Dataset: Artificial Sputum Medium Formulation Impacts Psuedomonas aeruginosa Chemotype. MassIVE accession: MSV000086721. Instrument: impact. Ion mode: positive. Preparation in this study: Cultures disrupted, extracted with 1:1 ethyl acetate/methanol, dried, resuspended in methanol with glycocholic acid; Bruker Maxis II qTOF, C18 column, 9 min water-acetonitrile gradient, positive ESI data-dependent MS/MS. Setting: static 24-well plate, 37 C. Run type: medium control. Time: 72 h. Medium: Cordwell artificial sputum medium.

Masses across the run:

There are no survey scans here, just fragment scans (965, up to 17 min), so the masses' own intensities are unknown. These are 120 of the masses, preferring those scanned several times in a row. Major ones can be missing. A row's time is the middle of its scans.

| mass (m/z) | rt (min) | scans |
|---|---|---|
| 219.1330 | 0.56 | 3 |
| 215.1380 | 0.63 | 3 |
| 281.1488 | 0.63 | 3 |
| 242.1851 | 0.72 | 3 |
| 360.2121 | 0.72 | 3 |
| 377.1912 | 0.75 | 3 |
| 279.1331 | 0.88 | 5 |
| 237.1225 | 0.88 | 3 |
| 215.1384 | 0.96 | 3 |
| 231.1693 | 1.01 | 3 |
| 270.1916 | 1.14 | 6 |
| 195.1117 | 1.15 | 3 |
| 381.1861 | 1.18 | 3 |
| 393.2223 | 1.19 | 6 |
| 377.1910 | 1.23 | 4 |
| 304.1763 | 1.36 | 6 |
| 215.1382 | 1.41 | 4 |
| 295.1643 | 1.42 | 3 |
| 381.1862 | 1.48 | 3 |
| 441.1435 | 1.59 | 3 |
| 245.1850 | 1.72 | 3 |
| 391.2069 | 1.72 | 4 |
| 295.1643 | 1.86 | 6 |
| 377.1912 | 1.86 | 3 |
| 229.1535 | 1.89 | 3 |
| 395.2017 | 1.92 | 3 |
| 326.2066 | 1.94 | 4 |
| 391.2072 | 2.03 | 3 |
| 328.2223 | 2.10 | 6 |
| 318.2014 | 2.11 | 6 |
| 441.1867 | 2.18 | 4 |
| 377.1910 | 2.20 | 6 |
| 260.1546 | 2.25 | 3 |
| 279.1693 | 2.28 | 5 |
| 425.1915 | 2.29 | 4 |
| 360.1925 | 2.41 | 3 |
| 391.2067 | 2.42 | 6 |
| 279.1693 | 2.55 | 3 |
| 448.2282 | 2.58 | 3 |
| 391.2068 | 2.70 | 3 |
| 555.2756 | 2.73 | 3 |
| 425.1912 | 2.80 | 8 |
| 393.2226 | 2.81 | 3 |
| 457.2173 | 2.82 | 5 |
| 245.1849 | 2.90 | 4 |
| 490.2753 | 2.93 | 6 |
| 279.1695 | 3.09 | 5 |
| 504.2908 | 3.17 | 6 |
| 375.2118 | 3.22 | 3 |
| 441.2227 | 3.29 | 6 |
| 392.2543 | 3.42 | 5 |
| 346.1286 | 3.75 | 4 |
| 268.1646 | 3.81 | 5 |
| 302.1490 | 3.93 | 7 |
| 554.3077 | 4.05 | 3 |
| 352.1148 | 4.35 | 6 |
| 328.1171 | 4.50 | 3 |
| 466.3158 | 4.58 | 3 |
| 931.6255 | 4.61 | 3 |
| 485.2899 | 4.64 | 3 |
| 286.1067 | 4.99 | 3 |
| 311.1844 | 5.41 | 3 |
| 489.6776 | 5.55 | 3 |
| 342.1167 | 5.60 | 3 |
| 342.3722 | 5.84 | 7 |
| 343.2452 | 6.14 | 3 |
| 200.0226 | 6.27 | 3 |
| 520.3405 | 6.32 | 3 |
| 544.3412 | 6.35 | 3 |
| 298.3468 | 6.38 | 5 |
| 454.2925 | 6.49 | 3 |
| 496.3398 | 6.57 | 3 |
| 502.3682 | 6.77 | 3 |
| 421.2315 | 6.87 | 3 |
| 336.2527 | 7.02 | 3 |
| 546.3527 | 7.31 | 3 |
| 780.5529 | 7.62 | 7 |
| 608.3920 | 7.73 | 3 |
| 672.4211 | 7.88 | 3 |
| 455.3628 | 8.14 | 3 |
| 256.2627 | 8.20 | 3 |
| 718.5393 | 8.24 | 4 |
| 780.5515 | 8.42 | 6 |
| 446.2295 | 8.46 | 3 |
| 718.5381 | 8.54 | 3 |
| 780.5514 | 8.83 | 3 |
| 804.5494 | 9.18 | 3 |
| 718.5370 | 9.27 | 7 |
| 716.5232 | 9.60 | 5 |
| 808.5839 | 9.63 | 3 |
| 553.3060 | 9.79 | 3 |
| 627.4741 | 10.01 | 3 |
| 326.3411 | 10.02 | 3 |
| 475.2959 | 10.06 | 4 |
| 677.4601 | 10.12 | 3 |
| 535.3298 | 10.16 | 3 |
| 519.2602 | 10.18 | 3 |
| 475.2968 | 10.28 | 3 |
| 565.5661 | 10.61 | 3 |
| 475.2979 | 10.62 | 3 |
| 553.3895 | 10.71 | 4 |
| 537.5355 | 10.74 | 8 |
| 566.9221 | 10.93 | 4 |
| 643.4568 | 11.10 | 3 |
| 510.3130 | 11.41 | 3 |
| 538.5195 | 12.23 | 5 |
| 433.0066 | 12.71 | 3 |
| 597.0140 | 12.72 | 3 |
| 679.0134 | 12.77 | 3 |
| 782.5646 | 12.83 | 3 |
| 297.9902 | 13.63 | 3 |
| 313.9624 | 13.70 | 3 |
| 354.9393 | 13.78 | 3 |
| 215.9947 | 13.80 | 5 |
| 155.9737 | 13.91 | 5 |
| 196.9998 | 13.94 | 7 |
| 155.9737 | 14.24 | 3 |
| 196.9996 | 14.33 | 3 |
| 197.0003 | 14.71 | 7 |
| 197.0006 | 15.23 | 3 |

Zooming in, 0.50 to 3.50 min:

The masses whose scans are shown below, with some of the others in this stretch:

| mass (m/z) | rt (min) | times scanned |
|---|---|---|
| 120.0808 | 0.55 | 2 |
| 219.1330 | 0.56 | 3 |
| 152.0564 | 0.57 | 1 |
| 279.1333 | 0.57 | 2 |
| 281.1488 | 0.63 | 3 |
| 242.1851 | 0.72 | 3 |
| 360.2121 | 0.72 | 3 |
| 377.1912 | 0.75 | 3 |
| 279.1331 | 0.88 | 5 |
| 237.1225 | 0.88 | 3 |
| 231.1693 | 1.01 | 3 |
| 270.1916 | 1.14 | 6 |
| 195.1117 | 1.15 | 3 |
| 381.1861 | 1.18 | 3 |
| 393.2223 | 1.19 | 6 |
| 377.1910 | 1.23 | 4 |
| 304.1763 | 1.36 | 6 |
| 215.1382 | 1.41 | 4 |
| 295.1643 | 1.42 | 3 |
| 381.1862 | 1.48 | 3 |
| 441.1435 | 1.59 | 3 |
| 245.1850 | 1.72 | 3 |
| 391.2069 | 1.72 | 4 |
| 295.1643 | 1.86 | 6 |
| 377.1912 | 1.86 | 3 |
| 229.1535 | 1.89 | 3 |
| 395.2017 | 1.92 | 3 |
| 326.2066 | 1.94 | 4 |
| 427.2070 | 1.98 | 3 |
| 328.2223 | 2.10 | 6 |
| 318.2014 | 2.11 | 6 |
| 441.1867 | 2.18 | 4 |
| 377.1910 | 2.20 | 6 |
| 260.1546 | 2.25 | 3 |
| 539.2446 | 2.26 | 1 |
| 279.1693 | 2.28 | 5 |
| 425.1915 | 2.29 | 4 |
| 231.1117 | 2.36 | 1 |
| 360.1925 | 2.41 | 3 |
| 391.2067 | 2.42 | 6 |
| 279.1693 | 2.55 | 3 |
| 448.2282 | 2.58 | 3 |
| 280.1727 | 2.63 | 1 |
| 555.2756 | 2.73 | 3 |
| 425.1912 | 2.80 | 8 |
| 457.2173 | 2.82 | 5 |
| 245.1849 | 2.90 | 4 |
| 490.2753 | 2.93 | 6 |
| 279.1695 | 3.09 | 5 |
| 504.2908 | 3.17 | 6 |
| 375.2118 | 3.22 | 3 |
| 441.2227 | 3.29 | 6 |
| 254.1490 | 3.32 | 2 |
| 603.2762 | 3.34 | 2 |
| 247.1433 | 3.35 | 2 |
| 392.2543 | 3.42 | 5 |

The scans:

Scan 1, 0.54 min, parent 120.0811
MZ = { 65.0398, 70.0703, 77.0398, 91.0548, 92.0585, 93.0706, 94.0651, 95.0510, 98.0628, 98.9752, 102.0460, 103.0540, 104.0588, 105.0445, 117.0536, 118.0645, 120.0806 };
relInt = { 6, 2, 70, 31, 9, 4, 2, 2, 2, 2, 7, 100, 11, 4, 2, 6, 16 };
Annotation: Composition C8H10N+; not identified further. (p = 1.00).
Assigned peaks: m/z 91.0548 C7H7+ (loss of CH3N); m/z 93.0706 C7H9+ (loss of HCN); m/z 103.0540 C8H7+ (loss of NH3); m/z 120.0806 precursor

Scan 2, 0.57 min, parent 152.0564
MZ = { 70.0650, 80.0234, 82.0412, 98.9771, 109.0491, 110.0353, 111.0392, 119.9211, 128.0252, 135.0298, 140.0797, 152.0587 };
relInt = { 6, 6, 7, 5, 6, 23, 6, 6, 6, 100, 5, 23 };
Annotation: Composition C5H6N5O+; not identified further. (p = 1.00).
Assigned peaks: m/z 80.0234 C3H2N3+ (loss of C2H4N2O); m/z 110.0353 C4H4N3O+ (loss of CH2N2); m/z 135.0298 C5H3N4O+ (loss of NH3)

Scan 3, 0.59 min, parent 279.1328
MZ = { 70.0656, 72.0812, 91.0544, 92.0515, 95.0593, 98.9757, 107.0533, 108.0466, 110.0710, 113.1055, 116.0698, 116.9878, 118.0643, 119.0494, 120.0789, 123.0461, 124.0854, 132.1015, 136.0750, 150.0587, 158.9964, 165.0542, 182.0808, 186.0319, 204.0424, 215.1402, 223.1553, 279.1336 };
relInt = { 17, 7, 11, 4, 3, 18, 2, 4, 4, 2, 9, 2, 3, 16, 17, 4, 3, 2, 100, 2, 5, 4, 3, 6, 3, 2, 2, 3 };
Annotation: [M+H]+ of C14H18N2O4; a weak lead is tyrosyl-proline, NC(Cc1ccc(O)cc1)C(=O)N1CCCC1C(=O)O or something close to it. (p = 0.66). Likely class: Carboxylic acids and derivatives.
Assigned peaks: m/z 70.0656 C4H8N+; m/z 72.0812 C4H10N+; m/z 91.0544 C7H7+; m/z 116.0698 C5H10NO2+; m/z 119.0494 C8H7O+; m/z 136.0750 C8H10NO+; m/z 279.1336 precursor

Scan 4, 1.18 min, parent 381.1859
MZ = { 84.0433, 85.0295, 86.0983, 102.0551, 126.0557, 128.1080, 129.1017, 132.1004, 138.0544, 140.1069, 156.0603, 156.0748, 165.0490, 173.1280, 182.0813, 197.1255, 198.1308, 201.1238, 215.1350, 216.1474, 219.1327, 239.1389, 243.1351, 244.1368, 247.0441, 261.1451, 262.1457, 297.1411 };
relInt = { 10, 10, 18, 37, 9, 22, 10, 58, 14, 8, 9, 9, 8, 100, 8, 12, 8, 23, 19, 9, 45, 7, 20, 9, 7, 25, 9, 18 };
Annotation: Likely formula C15H28N2O9 ([M+H]+, ion C15H29N2O9+). (p = 0.93).
Assigned peaks: m/z 84.0433 C4H6NO+; m/z 102.0551 C4H8NO2+; m/z 129.1017 C6H13N2O+; m/z 138.0544 C7H8NO2+; m/z 140.1069 C8H14NO+; m/z 173.1280 C8H17N2O2+; m/z 182.0813 C9H12NO3+; m/z 201.1238 C9H17N2O3+; m/z 219.1327 C9H19N2O4+; m/z 239.1389 C12H19N2O3+; m/z 261.1451 C11H21N2O5+

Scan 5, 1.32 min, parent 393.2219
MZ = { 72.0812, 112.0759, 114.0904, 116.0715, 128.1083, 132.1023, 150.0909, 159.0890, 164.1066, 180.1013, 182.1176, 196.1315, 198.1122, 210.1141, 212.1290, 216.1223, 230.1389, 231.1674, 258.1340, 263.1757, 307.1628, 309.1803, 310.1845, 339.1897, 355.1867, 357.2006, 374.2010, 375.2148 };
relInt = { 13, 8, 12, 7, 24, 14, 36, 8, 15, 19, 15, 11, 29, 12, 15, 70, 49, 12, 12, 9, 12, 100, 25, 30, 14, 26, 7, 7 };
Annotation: Likely formula C17H32N2O8 ([M+H]+, ion C17H33N2O8+). (p = 0.95). Likely class: Carboxylic acids and derivatives.
Assigned peaks: m/z 72.0812 C4H10N+; m/z 112.0759 C6H10NO+; m/z 114.0904 C6H12NO+; m/z 132.1023 C6H14NO2+; m/z 150.0909 C9H12NO+; m/z 164.1066 C10H14NO+; m/z 180.1013 C10H14NO2+; m/z 182.1176 C10H16NO2+; m/z 198.1122 C10H16NO3+; m/z 210.1141 C14H14N2+•; m/z 216.1223 C10H18NO4+; m/z 230.1389 C11H20NO4+; m/z 258.1340 C12H20NO5+; m/z 263.1757 C15H23N2O2+; m/z 309.1803 C16H25N2O4+; m/z 339.1897 C17H27N2O5+ (loss of 3 H2O); m/z 357.2006 C17H29N2O6+ (loss of 2 H2O)

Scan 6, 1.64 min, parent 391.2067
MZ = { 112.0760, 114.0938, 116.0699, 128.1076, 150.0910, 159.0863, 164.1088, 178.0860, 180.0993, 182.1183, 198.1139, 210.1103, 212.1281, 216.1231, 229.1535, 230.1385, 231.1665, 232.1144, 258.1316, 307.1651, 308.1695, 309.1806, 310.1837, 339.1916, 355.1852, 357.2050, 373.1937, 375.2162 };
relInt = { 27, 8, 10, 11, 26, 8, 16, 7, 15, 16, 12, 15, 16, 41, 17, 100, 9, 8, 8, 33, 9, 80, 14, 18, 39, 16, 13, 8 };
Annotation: Likely formula C17H30N2O8 ([M+H]+, ion C17H31N2O8+). (p = 0.93). Likely class: Carboxylic acids and derivatives.
Assigned peaks: m/z 112.0760 C6H10NO+; m/z 116.0699 C5H10NO2+; m/z 128.1076 C7H14NO+; m/z 150.0910 C9H12NO+; m/z 178.0860 C10H12NO2+; m/z 198.1139 C13H14N2+•; m/z 212.1281 C11H18NO3+; m/z 216.1231 C10H18NO4+; m/z 229.1535 C11H21N2O3+; m/z 230.1385 C11H20NO4+; m/z 258.1316 C12H20NO5+; m/z 307.1651 C16H23N2O4+; m/z 309.1806 C16H25N2O4+; m/z 355.1852 C17H27N2O6+ (loss of 2 H2O)
Structure candidates for C17H30N2O8 [M+H]+, most likely first: CC(C)CC(NCC(=O)C(O)C(O)C(O)CO)C(=O)N1CCCC1C(=O)O (in silico), p=12%; CCC(C)C(NCC(=O)C(O)C(O)C(O)CO)C(=O)N1CCCC1C(=O)O (in silico), p=4%; not listed, p=84%

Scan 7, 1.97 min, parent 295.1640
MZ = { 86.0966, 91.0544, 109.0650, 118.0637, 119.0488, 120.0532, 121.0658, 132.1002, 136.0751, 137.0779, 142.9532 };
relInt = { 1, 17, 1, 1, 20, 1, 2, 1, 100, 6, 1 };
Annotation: H-Tyr-Leu-OH, CC(C)CC(NC(=O)C(N)Cc1ccc(O)cc1)C(=O)O or a close isomer (C15H22N2O4, [M+H]+). (p = 0.95). Likely class: Carboxylic acids and derivatives.
Assigned peaks: m/z 91.0544 C7H7+; m/z 119.0488 C8H7O+; m/z 136.0751 C8H10NO+
Structure candidates for C15H22N2O4 [M+H]+, most likely first: H-Tyr-Leu-OH, CC(C)CC(NC(=O)C(N)Cc1ccc(O)cc1)C(=O)O, p=41%; H-Tyr-Ile-OH, CCC(C)C(NC(=O)C(N)Cc1ccc(O)cc1)C(=O)O, p=9%; not listed, p=50%

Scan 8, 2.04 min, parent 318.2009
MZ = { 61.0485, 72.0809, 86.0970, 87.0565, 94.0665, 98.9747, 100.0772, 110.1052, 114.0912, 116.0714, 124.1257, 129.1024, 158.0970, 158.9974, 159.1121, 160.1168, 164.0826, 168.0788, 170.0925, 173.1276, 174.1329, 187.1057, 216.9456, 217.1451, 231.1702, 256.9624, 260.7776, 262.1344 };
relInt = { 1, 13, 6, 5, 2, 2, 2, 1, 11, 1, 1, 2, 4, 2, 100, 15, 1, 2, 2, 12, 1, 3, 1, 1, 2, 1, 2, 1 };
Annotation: Likely formula C14H27N3O5 ([M+H]+, ion C14H28N3O5+). (p = 0.94). Likely class: Carboxylic acids and derivatives.
Assigned peaks: m/z 72.0809 C4H10N+; m/z 86.0970 C5H12N+; m/z 114.0912 C6H12NO+; m/z 159.1121 C7H15N2O2+; m/z 173.1276 C8H17N2O2+
Structure candidates for C14H27N3O5 [M+H]+, most likely first: Ser-Val-Leu, CC(C)CC(NC(=O)C(NC(=O)C(N)CO)C(C)C)C(=O)O, p=14%; Ser-Val-Ile, CCC(C)C(NC(=O)C(NC(=O)C(N)CO)C(C)C)C(=O)O, p=12%; not listed, p=74%

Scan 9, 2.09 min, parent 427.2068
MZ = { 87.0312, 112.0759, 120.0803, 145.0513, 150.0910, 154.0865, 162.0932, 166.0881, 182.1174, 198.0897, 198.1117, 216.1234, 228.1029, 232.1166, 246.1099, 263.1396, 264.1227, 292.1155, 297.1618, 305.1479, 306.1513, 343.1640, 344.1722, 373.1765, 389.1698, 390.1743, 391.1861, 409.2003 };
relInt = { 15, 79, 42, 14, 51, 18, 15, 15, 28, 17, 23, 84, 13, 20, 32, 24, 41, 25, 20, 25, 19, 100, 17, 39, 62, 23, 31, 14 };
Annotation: Likely formula C20H30N2O8 ([M+H]+, ion C20H31N2O8+). (p = 0.91).
Assigned peaks: m/z 112.0759 C6H10NO+; m/z 120.0803 C8H10N+; m/z 145.0513 C9H7NO+•; m/z 150.0910 C9H12NO+; m/z 154.0865 C8H12NO2+; m/z 182.1174 C10H16NO2+; m/z 198.1117 C10H16NO3+; m/z 216.1234 C10H18NO4+; m/z 232.1166 C10H18NO5+; m/z 263.1396 C14H19N2O3+; m/z 264.1227 C14H18NO4+; m/z 305.1479 C16H21N2O4+; m/z 343.1640 C19H23N2O4+; m/z 344.1722 C19H24N2O4+•; m/z 373.1765 C20H25N2O5+ (loss of 3 H2O); m/z 391.1861 C20H27N2O6+ (loss of 2 H2O)
Structure candidates for C20H30N2O8 [M+H]+, most likely first: CC(C)C(NC(=O)C(Cc1ccccc1)NCC(=O)C(O)C(O)C(O)CO)C(=O)O (in silico), p=11%; not listed, p=89%

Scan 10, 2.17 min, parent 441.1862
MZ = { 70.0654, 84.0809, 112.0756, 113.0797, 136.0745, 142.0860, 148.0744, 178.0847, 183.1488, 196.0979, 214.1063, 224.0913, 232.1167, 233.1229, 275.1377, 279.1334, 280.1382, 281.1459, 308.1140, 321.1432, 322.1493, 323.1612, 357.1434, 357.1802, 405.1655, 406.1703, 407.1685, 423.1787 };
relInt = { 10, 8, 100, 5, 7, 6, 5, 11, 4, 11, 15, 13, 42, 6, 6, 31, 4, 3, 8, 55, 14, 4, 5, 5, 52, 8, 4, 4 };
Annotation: Likely formula C20H28N2O9 ([M+H]+, ion C20H29N2O9+). (p = 0.98).
Assigned peaks: m/z 70.0654 C4H8N+; m/z 84.0809 C5H10N+; m/z 112.0756 C6H10NO+; m/z 136.0745 C8H10NO+; m/z 142.0860 C7H12NO2+; m/z 148.0744 C9H10NO+; m/z 214.1063 C10H16NO4+; m/z 224.0913 C11H14NO4+; m/z 232.1167 C10H18NO5+; m/z 275.1377 C15H19N2O3+; m/z 279.1334 C14H19N2O4+; m/z 321.1432 C16H21N2O5+; m/z 323.1612 C16H23N2O5+; m/z 357.1434 C19H21N2O5+; m/z 405.1655 C20H25N2O7+ (loss of 2 H2O)
Structure candidates for C20H28N2O9 [M+H]+, most likely first: O=C(O)C(Cc1ccc(O)cc1)NC(=O)C1CCCN1CC1(O)OC(CO)C(O)C1O (in silico), p=8%; O=C(O)C(Cc1ccc(O)cc1)NC(=O)C1CCCN1CC(=O)C(O)C(O)C(O)CO (in silico), p=4%; not listed, p=88%

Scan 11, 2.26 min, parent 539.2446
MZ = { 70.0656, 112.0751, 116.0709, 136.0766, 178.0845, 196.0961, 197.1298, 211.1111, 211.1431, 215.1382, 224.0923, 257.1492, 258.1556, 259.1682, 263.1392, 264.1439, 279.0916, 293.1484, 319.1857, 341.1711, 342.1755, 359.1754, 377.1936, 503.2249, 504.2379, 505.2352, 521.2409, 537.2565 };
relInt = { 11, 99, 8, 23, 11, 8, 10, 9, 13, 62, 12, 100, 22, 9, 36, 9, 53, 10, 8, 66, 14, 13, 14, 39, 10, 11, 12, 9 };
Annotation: Likely formula C22H38N2O13 ([M+H]+, ion C22H39N2O13+). (p = 0.89).
Assigned peaks: m/z 70.0656 C4H8N+; m/z 112.0751 C6H10NO+; m/z 116.0709 C5H10NO2+; m/z 196.0961 C10H14NO3+; m/z 211.1111 C15H15O+; m/z 211.1431 C11H19N2O2+; m/z 215.1382 C10H19N2O3+; m/z 224.0923 C11H14NO4+; m/z 257.1492 C12H21N2O4+; m/z 259.1682 C17H23O2+; m/z 263.1392 C14H19N2O3+; m/z 279.0916 C20H11N2+; m/z 293.1484 C15H21N2O4+; m/z 319.1857 C14H27N2O6+; m/z 341.1711 C16H25N2O6+; m/z 377.1936 C21H29O6+; m/z 503.2249 C22H35N2O11+ (loss of 2 H2O)

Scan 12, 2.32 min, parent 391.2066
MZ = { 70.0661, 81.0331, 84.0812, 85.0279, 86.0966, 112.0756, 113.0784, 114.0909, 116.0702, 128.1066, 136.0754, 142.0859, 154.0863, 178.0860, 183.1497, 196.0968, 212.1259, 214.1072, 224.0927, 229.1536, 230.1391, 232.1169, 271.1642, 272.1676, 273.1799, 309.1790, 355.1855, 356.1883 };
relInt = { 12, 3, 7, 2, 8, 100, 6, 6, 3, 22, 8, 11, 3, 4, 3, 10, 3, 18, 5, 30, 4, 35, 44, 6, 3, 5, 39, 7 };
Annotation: Likely formula C17H30N2O8 ([M+H]+, ion C17H31N2O8+). (p = 0.97). Likely class: Carboxylic acids and derivatives.
Assigned peaks: m/z 84.0812 C5H10N+; m/z 86.0966 C5H12N+; m/z 112.0756 C6H10NO+; m/z 114.0909 C6H12NO+; m/z 128.1066 C7H14NO+; m/z 136.0754 C8H10NO+; m/z 142.0859 C7H12NO2+; m/z 178.0860 C10H12NO2+; m/z 196.0968 C10H14NO3+; m/z 214.1072 C10H16NO4+; m/z 229.1536 C11H21N2O3+; m/z 230.1391 C11H20NO4+; m/z 232.1169 C10H18NO5+; m/z 271.1642 C13H23N2O4+; m/z 309.1790 C16H25N2O4+; m/z 355.1855 C17H27N2O6+ (loss of 2 H2O)

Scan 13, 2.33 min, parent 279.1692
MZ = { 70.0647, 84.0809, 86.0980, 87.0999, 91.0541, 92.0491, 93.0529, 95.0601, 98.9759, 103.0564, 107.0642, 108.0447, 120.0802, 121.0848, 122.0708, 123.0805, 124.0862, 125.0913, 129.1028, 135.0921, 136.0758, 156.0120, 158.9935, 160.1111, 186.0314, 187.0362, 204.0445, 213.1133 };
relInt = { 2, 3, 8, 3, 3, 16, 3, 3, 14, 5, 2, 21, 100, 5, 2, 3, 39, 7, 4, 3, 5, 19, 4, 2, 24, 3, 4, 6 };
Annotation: Likely formula C15H22N2O3 ([M+H]+, ion C15H23N2O3+). (p = 0.96). Likely class: Carboxylic acids and derivatives.
Assigned peaks: m/z 92.0491 C6H6N+; m/z 108.0447 C6H6NO+; m/z 120.0802 C8H10N+; m/z 129.1028 C6H13N2O+; m/z 136.0758 C8H10NO+
Structure candidates for C15H22N2O3 [M+H]+, most likely first: H-Phe-Leu-OH, CC(C)CC(NC(=O)C(N)Cc1ccccc1)C(=O)O, p=6%; Phenylalanylisoleucine, CCC(C)C(NC(=O)C(N)Cc1ccccc1)C(=O)O, p=4%; not listed, p=90%

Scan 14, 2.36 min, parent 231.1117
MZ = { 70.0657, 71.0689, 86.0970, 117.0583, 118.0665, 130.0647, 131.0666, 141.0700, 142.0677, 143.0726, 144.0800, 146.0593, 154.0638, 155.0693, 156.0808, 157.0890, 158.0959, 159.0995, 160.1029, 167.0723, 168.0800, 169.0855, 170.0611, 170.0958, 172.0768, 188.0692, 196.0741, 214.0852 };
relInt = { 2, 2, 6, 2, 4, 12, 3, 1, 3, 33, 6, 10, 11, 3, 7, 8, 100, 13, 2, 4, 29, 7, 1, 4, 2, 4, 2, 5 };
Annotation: Tetrahydroharman-3-carboxylic acid, C13H14N2O2, [M+H]+, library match (level 2). SMILES CC1NC(C(=O)O)Cc2c1[nH]c1ccccc21. Belongs to Harmala alkaloids.
Assigned peaks: m/z 130.0647 C9H8N+ indolylmethyl (quinolinium); m/z 143.0726 C10H9N+•; m/z 144.0800 C10H10N+ (loss of C3H5NO2); m/z 146.0593 C9H8NO+ (loss of C4H7NO); m/z 156.0808 C11H10N+ (loss of C2H5NO2); m/z 158.0959 C11H12N+ (loss of C2H3NO2); m/z 168.0800 C12H10N+ (loss of CH5NO2); m/z 170.0958 C12H12N+ (loss of CH3NO2); m/z 188.0692 C11H10NO2+ (loss of C2H5N); m/z 214.0852 C13H12NO2+ (loss of NH3)

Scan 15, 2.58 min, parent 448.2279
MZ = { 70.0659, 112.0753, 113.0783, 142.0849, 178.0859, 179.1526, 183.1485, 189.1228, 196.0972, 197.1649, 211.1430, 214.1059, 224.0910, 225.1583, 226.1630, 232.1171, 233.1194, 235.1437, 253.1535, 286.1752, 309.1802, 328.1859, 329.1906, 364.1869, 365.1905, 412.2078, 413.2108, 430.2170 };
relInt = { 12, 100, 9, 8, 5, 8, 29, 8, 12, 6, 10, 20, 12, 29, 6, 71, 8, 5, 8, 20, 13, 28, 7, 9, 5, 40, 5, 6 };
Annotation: Likely formula C19H33N3O9 ([M+H]+, ion C19H34N3O9+). (p = 0.97).
Assigned peaks: m/z 70.0659 C4H8N+; m/z 112.0753 C6H10NO+; m/z 178.0859 C10H12NO2+; m/z 183.1485 C10H19N2O+; m/z 189.1228 C8H17N2O3+; m/z 196.0972 C10H14NO3+; m/z 197.1649 C11H21N2O+; m/z 211.1430 C11H19N2O2+; m/z 214.1059 C10H16NO4+; m/z 224.0910 C11H14NO4+; m/z 225.1583 C12H21N2O2+; m/z 232.1171 C10H18NO5+; m/z 235.1437 C13H19N2O2+; m/z 253.1535 C13H21N2O3+; m/z 286.1752 C13H24N3O4+; m/z 309.1802 C16H25N2O4+; m/z 328.1859 C15H26N3O5+; m/z 364.1869 C18H26N3O5+; m/z 365.1905 C15H29N2O8+ (loss of C4H5NO); m/z 412.2078 C19H30N3O7+ (loss of 2 H2O); m/z 430.2170 C19H32N3O8+ (loss of H2O)

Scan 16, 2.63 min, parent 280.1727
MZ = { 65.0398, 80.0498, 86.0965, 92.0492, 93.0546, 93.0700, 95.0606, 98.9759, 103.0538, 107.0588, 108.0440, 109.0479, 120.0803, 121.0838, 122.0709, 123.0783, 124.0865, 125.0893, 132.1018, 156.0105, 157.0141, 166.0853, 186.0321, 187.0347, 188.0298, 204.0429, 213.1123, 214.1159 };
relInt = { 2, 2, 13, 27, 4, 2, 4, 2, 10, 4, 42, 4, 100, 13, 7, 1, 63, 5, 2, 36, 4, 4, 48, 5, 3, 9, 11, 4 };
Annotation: Ion formula probably C15H23N2O3+. What was isolated is the M+1 isotope of that ion. (p = 0.67)

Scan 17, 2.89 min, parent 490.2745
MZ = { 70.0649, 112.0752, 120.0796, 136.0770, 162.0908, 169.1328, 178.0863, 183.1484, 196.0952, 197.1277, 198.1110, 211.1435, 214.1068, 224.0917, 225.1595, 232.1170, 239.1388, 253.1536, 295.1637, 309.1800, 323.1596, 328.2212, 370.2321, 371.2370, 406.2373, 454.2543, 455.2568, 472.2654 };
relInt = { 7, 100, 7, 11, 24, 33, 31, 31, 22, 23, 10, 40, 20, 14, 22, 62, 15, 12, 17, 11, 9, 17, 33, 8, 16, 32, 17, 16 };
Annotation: Likely formula C22H39N3O9 ([M+H]+, ion C22H40N3O9+). (p = 0.93). Likely class: Carboxylic acids and derivatives.
Assigned peaks: m/z 70.0649 C4H8N+; m/z 112.0752 C6H10NO+; m/z 120.0796 C8H10N+; m/z 162.0908 C10H12NO+; m/z 169.1328 C9H17N2O+; m/z 178.0863 C10H12NO2+; m/z 183.1484 C10H19N2O+; m/z 197.1277 C10H17N2O2+; m/z 198.1110 C10H16NO3+; m/z 211.1435 C11H19N2O2+; m/z 214.1068 C10H16NO4+; m/z 224.0917 C11H14NO4+; m/z 225.1595 C12H21N2O2+; m/z 232.1170 C10H18NO5+; m/z 239.1388 C12H19N2O3+; m/z 253.1536 C13H21N2O3+; m/z 295.1637 C15H23N2O4+; m/z 309.1800 C16H25N2O4+; m/z 328.2212 C16H30N3O4+; m/z 370.2321 C18H32N3O5+; m/z 454.2543 C22H36N3O7+ (loss of 2 H2O); m/z 472.2654 C22H38N3O8+ (loss of H2O)
Structure candidates for C22H39N3O9 [M+H]+, most likely first: CC(C)CC(NC(=O)C1CCCN1CC(=O)C(O)C(O)C(O)CO)C(=O)NC(C(=O)O)C(C)C (in silico), p=6%; CCC(C)C(NC(=O)C1CCCN1CC(=O)C(O)C(O)C(O)CO)C(=O)NC(C(=O)O)C(C)C (in silico), p=3%; CCC(C)C(NC(=O)C(NC(=O)C1CCCN1CC(=O)C(O)C(O)C(O)CO)C(C)C)C(=O)O (in silico), p=3%; not listed, p=88%

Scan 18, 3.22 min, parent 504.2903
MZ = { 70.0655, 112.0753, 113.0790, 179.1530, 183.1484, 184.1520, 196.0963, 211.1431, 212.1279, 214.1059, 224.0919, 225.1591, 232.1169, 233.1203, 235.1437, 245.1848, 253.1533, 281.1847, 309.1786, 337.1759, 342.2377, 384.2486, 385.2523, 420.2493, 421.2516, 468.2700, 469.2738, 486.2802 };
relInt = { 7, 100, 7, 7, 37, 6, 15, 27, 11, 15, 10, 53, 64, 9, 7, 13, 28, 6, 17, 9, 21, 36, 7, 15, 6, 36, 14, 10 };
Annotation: Likely formula C23H41N3O9 ([M+H]+, ion C23H42N3O9+). (p = 0.93).
Assigned peaks: m/z 70.0655 C4H8N+; m/z 112.0753 C6H10NO+; m/z 179.1530 C11H19N2+; m/z 183.1484 C10H19N2O+; m/z 196.0963 C10H14NO3+; m/z 211.1431 C11H19N2O2+; m/z 212.1279 C11H18NO3+; m/z 214.1059 C10H16NO4+; m/z 224.0919 C11H14NO4+; m/z 225.1591 C12H21N2O2+; m/z 232.1169 C10H18NO5+; m/z 235.1437 C13H19N2O2+; m/z 245.1848 C12H25N2O3+; m/z 253.1533 C13H21N2O3+; m/z 281.1847 C15H25N2O3+; m/z 309.1786 C16H25N2O4+; m/z 342.2377 C17H32N3O4+; m/z 384.2486 C19H34N3O5+; m/z 420.2493 C22H34N3O5+; m/z 468.2700 C23H38N3O7+ (loss of 2 H2O); m/z 486.2802 C23H40N3O8+ (loss of H2O)

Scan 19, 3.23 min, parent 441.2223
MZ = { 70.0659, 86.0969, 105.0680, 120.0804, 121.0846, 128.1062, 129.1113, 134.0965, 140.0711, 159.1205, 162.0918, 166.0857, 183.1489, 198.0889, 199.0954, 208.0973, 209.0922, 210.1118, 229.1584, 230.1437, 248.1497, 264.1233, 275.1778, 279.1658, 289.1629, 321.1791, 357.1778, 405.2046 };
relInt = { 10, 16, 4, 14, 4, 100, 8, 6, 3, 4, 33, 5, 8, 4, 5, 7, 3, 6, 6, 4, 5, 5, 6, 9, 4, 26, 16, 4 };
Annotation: Ion formula probably C21H33N2O8+. (p = 0.68).
Assigned peaks: m/z 70.0659 C4H8N+; m/z 86.0969 C5H12N+; m/z 120.0804 C8H10N+; m/z 128.1062 C7H14NO+; m/z 134.0965 C9H12N+; m/z 162.0918 C10H12NO+; m/z 166.0857 C9H12NO2+; m/z 183.1489 C10H19N2O+; m/z 199.0954 C10H15O4+; m/z 208.0973 C11H14NO3+; m/z 210.1118 C11H16NO3+; m/z 229.1584 C16H21O+; m/z 248.1497 C11H22NO5+; m/z 264.1233 C14H18NO4+; m/z 321.1791 C17H25N2O4+; m/z 357.1778 C17H27NO7+•

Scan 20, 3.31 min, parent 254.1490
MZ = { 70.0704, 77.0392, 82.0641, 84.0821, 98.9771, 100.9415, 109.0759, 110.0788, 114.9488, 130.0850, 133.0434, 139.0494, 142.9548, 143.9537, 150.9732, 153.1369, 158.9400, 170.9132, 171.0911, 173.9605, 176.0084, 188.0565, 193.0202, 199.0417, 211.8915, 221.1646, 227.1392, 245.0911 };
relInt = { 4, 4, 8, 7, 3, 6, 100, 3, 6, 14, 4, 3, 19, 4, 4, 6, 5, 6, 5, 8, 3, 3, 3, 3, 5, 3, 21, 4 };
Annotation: Likely formula C12H19N3O3 ([M+H]+, ion C12H20N3O3+). (p = 0.88). Likely class: Carboxylic acids and derivatives. This scan alone may not settle the call.
Assigned peaks: m/z 82.0641 C5H8N+; m/z 109.0759 C6H9N2+; m/z 130.0850 C6H12NO2+; m/z 171.0911 C11H11N2+; m/z 227.1392 C11H19N2O3+ (loss of HCN)
Structure candidates for C12H19N3O3 [M+H]+, most likely first: CC(C)C(NC(=O)C1CCCN1CC#N)C(=O)O (in silico), p=13%; not listed, p=87%

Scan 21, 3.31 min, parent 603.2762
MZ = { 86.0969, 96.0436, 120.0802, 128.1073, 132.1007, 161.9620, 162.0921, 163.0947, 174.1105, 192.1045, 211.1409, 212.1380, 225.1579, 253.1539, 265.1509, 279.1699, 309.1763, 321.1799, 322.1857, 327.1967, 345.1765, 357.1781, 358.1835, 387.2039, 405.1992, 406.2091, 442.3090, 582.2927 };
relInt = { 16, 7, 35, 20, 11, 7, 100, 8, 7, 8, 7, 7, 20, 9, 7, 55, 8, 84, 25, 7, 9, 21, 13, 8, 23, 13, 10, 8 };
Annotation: Mass differences fit C12H20O10 to 279.1699. Small ions: 128.1073 C7H14NO+, 120.0802 C8H10N+, 86.0969 C5H12N+. No confident formula. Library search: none.

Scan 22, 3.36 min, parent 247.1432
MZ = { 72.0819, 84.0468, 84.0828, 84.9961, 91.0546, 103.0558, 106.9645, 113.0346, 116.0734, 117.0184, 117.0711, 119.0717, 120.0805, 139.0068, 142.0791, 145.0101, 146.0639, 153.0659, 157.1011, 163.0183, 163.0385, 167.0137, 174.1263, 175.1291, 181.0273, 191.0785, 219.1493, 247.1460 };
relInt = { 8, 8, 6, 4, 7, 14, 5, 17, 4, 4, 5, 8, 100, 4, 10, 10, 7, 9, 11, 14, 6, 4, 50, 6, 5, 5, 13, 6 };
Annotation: Composition C14H19N2O2+; not identified further. (p = 0.92). Likely class: Carboxylic acids and derivatives.
Assigned peaks: m/z 91.0546 C7H7+; m/z 113.0346 C4H5N2O2+; m/z 120.0805 C8H10N+; m/z 153.0659 C7H9N2O2+ (loss of C7H10); m/z 157.1011 C12H13+ (loss of C2H6N2O2); m/z 219.1493 C13H19N2O+ (loss of CO); m/z 247.1460 precursor

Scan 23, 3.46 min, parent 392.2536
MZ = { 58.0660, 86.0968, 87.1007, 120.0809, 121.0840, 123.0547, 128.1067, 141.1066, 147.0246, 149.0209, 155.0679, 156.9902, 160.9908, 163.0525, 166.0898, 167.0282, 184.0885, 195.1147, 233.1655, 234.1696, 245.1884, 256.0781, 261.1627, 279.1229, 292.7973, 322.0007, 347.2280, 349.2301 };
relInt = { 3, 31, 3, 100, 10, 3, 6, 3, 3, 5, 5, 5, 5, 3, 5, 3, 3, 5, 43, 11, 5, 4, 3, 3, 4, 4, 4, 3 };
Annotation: [M+H]+ of C21H33N3O4; a weak lead is Phe-Ile-Leu, CCC(C)C(NC(=O)C(N)Cc1ccccc1)C(=O)NC(CC(C)C)C(=O)O or something close to it. (p = 0.51). Likely class: Polypeptides.
Assigned peaks: m/z 86.0968 C5H12N+; m/z 120.0809 C8H10N+; m/z 128.1067 C7H14NO+; m/z 233.1655 C14H21N2O+

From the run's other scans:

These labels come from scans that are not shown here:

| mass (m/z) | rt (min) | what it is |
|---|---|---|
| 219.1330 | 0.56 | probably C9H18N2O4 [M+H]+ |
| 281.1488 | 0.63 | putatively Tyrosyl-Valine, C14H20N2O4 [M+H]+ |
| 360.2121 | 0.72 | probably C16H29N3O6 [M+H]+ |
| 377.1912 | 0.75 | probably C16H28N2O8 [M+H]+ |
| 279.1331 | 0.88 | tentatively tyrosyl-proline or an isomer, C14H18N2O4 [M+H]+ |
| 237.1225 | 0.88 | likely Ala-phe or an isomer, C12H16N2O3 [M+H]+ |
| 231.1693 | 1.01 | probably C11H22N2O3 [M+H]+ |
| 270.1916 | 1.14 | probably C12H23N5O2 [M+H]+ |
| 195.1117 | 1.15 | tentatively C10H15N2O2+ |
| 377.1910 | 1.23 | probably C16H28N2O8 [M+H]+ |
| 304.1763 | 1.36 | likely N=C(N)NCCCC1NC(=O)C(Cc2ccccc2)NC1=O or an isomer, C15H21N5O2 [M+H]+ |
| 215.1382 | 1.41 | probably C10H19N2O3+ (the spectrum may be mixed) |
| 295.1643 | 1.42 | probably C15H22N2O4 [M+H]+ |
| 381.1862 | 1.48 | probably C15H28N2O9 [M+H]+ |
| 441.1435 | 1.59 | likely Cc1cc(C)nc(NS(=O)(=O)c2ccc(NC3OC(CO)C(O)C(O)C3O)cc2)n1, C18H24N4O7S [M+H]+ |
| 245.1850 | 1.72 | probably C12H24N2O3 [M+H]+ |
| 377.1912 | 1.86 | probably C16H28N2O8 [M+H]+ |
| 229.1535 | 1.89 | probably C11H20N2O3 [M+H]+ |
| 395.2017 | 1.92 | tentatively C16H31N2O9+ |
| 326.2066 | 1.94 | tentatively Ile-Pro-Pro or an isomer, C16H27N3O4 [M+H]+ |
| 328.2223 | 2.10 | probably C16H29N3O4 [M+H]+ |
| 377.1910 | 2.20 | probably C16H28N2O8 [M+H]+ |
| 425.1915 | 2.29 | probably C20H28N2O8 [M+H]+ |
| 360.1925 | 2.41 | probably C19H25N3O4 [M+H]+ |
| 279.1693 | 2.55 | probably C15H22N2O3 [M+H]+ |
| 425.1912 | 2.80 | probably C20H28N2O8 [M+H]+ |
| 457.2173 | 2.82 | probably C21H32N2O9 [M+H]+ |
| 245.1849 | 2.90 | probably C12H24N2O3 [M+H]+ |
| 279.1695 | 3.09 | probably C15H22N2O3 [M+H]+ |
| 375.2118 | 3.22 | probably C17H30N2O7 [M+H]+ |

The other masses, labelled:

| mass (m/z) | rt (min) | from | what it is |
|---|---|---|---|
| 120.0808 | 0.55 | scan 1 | C8H10N+ |
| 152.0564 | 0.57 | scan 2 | C5H6N5O+ |
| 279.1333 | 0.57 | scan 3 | tentatively tyrosyl-proline or an isomer, C14H18N2O4 [M+H]+ |
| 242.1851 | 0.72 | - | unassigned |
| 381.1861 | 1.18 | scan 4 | probably C15H28N2O9 [M+H]+ |
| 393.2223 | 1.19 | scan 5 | probably C17H32N2O8 [M+H]+ |
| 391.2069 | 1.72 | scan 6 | probably C17H30N2O8 [M+H]+ |
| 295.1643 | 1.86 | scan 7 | H-Tyr-Leu-OH or an isomer, C15H22N2O4 [M+H]+ |
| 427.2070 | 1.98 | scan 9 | probably C20H30N2O8 [M+H]+ |
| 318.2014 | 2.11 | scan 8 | probably C14H27N3O5 [M+H]+ |
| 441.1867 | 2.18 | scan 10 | probably C20H28N2O9 [M+H]+ |
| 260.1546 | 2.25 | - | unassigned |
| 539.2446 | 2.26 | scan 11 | probably C22H38N2O13 [M+H]+ |
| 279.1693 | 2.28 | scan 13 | probably C15H22N2O3 [M+H]+ |
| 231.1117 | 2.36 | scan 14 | putatively Tetrahydroharman-3-carboxylic acid, C13H14N2O2 [M+H]+ |
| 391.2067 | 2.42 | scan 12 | probably C17H30N2O8 [M+H]+ |
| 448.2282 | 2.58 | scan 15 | probably C19H33N3O9 [M+H]+ |
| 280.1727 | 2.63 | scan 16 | perhaps an isotope peak of C15H23N2O3+ |
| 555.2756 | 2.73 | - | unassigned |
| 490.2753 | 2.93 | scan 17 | probably C22H39N3O9 [M+H]+ |
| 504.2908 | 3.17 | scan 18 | probably C23H41N3O9 [M+H]+ |
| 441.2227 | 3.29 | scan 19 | tentatively C21H33N2O8+ |
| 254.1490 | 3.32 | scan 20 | probably C12H19N3O3 [M+H]+ |
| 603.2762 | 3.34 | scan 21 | unassigned |
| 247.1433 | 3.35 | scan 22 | C14H19N2O2+ |
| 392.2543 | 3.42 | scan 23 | tentatively Phe-Ile-Leu or an isomer, C21H33N3O4 [M+H]+ |